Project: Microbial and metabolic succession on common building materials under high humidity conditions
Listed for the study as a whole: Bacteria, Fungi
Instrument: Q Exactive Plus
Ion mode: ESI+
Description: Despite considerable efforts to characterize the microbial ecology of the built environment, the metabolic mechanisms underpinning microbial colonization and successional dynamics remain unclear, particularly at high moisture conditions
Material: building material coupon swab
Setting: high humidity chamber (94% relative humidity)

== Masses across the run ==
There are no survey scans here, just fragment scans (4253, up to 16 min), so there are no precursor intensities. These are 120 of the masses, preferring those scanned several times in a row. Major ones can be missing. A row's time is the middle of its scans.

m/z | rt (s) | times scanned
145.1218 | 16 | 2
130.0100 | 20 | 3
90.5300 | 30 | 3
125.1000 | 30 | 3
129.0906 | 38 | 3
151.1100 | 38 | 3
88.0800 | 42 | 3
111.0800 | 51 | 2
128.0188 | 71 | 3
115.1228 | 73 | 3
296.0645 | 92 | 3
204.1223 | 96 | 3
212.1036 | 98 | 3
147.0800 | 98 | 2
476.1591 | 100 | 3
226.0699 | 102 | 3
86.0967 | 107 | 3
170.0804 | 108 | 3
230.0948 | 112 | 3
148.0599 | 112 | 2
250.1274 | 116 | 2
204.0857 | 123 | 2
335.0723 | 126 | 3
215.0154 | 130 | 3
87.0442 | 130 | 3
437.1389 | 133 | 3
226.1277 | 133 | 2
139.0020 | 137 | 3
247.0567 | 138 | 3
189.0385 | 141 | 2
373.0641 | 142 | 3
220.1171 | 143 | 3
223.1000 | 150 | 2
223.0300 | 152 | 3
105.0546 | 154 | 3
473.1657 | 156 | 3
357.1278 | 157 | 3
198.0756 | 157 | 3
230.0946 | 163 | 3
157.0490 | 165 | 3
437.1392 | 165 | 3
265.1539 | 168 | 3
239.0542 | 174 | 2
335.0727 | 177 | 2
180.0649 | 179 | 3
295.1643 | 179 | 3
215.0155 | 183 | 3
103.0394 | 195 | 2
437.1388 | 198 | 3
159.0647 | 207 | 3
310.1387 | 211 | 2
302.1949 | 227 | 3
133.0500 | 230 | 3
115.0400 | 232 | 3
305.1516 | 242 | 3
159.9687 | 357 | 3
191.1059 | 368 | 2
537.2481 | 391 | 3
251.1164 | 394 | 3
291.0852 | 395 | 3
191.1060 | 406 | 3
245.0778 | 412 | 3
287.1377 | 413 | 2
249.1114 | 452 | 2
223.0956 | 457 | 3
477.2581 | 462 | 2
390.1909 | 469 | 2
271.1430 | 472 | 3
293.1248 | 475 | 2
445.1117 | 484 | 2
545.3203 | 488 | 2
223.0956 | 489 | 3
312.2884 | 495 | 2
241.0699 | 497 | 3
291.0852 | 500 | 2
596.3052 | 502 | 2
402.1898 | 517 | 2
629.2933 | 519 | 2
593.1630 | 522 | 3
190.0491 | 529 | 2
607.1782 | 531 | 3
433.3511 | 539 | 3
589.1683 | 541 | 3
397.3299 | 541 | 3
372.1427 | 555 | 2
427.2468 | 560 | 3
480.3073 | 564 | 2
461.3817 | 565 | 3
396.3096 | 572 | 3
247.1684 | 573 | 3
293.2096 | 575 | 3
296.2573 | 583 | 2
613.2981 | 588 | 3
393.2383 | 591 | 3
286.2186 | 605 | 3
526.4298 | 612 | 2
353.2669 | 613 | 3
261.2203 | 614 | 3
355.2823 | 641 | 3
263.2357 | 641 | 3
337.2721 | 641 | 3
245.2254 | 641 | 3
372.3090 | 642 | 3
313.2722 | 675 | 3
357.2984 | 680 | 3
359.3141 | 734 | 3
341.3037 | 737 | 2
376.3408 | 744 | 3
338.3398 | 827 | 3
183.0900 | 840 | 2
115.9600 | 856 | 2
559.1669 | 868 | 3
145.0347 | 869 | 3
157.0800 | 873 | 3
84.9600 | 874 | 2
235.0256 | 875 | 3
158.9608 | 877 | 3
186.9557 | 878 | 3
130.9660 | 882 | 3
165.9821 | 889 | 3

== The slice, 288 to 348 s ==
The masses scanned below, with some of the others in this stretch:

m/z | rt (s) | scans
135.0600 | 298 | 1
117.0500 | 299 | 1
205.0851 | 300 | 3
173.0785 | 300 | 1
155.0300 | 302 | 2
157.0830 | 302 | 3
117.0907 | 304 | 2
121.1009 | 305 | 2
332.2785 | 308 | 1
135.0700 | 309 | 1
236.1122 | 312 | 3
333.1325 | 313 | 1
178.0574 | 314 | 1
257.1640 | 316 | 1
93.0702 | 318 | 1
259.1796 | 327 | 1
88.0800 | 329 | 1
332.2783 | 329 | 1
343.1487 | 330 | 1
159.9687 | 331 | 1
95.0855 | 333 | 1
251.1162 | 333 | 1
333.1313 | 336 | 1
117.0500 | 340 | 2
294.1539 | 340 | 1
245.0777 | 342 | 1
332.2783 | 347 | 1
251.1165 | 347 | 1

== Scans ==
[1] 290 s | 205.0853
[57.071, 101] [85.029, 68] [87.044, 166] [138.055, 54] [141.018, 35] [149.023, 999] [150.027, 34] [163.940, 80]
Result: Tentatively Monobutyl phthalate, CCCCOC(=O)c1ccccc1C(=O)O (C12H14O4, [M+H-H2O]+).
Assigned peaks:
57.071 = C4H9+ (C8H4O3 lost)
85.029 = C4H5O2+ (C8H8O lost)
87.044 = C4H7O2+ (C8H6O lost)
149.023 = C8H5O3+ (C4H8 lost)
Chance of each structure for C12H14O4 [M+H-H2O]+:
Monobutyl phthalate, CCCCOC(=O)c1ccccc1C(=O)O (0.64)
not listed (0.36)

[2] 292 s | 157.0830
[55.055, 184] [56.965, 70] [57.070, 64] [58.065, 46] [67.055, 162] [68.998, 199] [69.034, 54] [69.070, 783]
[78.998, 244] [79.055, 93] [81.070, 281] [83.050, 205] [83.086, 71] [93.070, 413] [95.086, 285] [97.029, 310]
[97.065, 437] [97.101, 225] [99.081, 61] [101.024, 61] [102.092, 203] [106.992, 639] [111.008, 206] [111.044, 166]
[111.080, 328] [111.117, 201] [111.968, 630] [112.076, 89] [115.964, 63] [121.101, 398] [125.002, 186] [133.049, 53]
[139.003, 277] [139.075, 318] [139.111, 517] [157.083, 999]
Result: Ion formula probably C6H14NaO3+. Another ion of the same compound would help confirm this. Some main peaks are unassigned, so the spectrum may be mixed.

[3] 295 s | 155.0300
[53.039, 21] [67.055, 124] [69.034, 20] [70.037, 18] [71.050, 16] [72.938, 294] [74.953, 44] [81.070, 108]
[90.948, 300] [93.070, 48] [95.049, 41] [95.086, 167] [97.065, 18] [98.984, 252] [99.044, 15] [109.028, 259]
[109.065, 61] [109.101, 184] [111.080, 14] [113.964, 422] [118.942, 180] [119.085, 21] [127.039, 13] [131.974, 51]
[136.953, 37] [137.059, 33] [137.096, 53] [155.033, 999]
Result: No confident match or formula.

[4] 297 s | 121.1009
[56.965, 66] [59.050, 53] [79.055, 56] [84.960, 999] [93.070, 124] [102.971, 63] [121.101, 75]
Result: The ion is C9H13+. Another ion of the same compound would help confirm this. Some main peaks are unassigned, so the spectrum may be mixed.

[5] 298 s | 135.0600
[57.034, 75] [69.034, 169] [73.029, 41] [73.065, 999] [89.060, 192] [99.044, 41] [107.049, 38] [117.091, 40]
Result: By mass alone: 73.065 C4H9O+.

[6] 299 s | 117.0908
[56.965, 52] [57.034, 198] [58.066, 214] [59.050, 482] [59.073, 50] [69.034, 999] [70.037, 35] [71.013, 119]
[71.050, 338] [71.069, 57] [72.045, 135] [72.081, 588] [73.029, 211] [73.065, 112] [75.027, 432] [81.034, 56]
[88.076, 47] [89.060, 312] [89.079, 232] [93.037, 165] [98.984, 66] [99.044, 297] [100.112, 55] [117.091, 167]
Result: Likely formula C6H12O2 ([M+H]+, ion C6H13O2+).
Assigned peaks:
57.034 = C3H5O+ (C3H8O lost)
59.050 = C3H7O+ (C3H6O lost)
69.034 = C4H5O+
71.050 = C4H7O+ (C2H6O lost)
73.029 = C3H5O2+ (C3H8 lost)
73.065 = C4H9O+ (C2H4O lost)
89.060 = C4H9O2+ (C2H4 lost)
117.091 = precursor

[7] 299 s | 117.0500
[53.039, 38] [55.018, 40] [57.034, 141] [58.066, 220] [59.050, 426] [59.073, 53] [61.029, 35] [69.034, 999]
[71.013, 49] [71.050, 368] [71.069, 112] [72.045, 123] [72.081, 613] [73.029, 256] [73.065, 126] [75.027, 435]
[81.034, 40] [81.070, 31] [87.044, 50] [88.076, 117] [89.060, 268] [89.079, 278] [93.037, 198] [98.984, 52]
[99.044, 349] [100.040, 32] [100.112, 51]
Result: By mass alone: 58.066 C3H8N+.

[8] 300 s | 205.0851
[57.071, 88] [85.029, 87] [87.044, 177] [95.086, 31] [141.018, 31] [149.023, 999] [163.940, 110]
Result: Tentatively Monobutyl phthalate, CCCCOC(=O)c1ccccc1C(=O)O (C12H14O4, [M+H-H2O]+).
Assigned peaks:
57.071 = C4H9+ (C8H4O3 lost)
85.029 = C4H5O2+ (C8H8O lost)
87.044 = C4H7O2+ (C8H6O lost)
149.023 = C8H5O3+ (C4H8 lost)
Chance of each structure for C12H14O4 [M+H-H2O]+:
Monobutyl phthalate, CCCCOC(=O)c1ccccc1C(=O)O (0.64)
not listed (0.36)

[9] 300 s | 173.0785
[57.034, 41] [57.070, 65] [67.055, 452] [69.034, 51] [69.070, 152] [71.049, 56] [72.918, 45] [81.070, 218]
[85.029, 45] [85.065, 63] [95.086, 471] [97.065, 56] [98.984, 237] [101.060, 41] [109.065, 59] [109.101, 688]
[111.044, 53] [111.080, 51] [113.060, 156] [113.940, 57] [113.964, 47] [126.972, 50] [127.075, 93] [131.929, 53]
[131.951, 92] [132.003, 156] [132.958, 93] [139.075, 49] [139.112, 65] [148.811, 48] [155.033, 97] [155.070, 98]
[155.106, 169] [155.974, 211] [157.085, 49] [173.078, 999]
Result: Ion formula probably C6H14NaO4+. This spectrum alone may not be enough to confirm it.

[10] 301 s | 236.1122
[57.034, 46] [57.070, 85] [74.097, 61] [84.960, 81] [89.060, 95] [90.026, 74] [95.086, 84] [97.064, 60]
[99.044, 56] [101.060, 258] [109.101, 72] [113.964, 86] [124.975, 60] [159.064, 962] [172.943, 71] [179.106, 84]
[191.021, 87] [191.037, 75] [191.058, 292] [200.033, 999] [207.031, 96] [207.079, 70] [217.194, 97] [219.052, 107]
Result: Ion formula probably C9H18NO6+.

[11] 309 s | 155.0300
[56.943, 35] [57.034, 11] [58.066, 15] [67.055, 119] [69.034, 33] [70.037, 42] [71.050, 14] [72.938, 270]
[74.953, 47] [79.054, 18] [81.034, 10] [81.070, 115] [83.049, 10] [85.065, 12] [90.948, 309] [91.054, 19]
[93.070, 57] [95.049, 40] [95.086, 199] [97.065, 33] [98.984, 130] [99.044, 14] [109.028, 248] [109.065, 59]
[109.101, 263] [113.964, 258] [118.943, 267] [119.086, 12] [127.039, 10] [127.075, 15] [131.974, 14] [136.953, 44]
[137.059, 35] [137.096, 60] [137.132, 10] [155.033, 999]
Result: By mass alone: 69.034 C4H5O+.

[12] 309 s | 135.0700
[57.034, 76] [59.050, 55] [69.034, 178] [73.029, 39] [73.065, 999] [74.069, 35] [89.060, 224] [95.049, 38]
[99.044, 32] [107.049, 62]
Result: By mass alone: 73.065 C4H9O+, 69.034 C4H5O+, 59.050 C3H7O+.

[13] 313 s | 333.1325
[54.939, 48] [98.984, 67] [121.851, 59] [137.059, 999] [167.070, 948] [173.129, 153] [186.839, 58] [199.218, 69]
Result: The ion is C18H21O6+.
Assigned peaks:
137.059 = C8H9O2+ (C10H12O4 lost)
167.070 = C9H11O3+ (C9H10O3 lost)

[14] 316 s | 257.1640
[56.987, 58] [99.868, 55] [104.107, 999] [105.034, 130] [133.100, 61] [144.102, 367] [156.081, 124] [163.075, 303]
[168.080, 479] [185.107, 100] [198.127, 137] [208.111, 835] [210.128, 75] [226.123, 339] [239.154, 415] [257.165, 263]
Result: Tentatively Chanoclavine-I, CNC1Cc2c[nH]c3cccc(c23)C1C=C(C)CO (C16H20N2O, [M+H]+). Class: Ergoline and derivatives.
Assigned peaks:
104.107 = C5H14NO+ (C11H7N lost)
105.034 = C7H5O+ (C9H16N2 lost)
156.081 = C11H10N+ (C5H11NO lost)
185.107 = C12H13N2+ (C4H8O lost)
198.127 = C14H16N+ (C2H5NO lost)
208.111 = C15H14N+
210.128 = C15H16N+ (CH5NO lost)
226.123 = C15H16NO+ (CH5N lost)
239.154 = C16H19N2+ (H2O lost)
257.165 = precursor
Chance of each structure for C16H20N2O [M+H]+:
Chanoclavine-I, CNC1Cc2c[nH]c3cccc(c23)C1C=C(C)CO (0.55)
Paliclavine, C=C(C)C(O)C1c2cccc3[nH]cc(c23)CC1NC (0.17)
Fumigaclavine B, CC1CN(C)C2Cc3c[nH]c4cccc(c34)C2C1O (0.09)
not listed (0.19)

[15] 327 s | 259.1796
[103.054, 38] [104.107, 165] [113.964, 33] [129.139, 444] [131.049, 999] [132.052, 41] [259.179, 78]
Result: Likely formula C16H22N2O ([M+H]+, ion C16H23N2O+). Class: Cinnamic acids and derivatives.
Assigned peaks:
104.107 = C5H14NO+ (C11H9N lost)
129.139 = C7H17N2+ (C9H6O lost)
131.049 = C9H7O+ (C7H16N2 lost)
259.179 = precursor

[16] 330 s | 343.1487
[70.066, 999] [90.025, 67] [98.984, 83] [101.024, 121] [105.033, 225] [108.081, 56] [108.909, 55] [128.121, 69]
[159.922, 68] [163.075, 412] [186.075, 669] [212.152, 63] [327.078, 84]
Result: Candidate ion formulas, none certain: C15H23N2O7+ 0.77. If right, neutral C15H22N2O7, [M+H]+. If C15H23N2O7+: peaks explained: 186.075 C8H12NO4+, 163.075 C10H11O2+, 108.081 C7H10N+, 105.033 C7H5O+, 101.024 C4H5O3+, 70.066 C4H8N+.

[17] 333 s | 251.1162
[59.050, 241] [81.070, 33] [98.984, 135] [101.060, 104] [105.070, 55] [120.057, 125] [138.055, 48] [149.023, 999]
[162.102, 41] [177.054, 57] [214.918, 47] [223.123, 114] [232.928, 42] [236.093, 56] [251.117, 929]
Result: Precursor loses CO to 223.123. By mass alone: 105.070 C8H9+, 101.060 C5H9O2+.

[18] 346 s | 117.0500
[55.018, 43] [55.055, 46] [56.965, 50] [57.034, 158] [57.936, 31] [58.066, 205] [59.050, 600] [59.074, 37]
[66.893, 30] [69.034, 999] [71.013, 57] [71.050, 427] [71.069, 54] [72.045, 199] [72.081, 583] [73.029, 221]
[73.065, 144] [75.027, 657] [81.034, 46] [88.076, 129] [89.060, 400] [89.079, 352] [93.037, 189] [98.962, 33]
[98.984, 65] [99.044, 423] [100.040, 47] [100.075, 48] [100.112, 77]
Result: By mass alone: 58.066 C3H8N+.

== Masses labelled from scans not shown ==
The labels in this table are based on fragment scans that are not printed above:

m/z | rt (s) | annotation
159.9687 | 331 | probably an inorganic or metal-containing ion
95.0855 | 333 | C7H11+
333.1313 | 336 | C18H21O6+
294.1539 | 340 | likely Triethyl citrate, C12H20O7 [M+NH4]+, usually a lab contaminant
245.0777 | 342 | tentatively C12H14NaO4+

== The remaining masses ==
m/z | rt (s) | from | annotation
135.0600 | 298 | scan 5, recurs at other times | not assigned (perhaps background, or a peak's tail)
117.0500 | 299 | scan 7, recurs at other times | not assigned (perhaps background, or a peak's tail)
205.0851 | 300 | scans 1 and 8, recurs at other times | tentatively Monobutyl phthalate, C12H14O4 [M+H-H2O]+, usually a lab contaminant (perhaps background, or a peak's tail)
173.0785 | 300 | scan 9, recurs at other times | tentatively C6H14NaO4+ (perhaps background, or a peak's tail)
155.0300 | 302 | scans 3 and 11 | not assigned
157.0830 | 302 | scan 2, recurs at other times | tentatively C6H14NaO3+ (the spectrum may be mixed) (perhaps background, or a peak's tail)
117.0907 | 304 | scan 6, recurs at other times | probably C6H12O2 [M+H]+ (perhaps background, or a peak's tail)
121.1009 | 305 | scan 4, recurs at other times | probably C9H13+ (the spectrum may be mixed) (perhaps background, or a peak's tail)
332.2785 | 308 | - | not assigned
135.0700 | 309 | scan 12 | not assigned
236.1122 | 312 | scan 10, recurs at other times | tentatively C9H18NO6+ (perhaps background, or a peak's tail)
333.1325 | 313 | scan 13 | C18H21O6+
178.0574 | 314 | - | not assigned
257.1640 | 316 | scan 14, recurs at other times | tentatively Chanoclavine-I, C16H20N2O [M+H]+ (perhaps background, or a peak's tail)
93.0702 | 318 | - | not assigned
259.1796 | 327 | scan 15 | probably C16H22N2O [M+H]+
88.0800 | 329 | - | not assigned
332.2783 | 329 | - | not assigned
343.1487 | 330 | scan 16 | not assigned
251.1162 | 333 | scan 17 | not assigned
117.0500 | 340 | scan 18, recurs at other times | not assigned (perhaps background, or a peak's tail)
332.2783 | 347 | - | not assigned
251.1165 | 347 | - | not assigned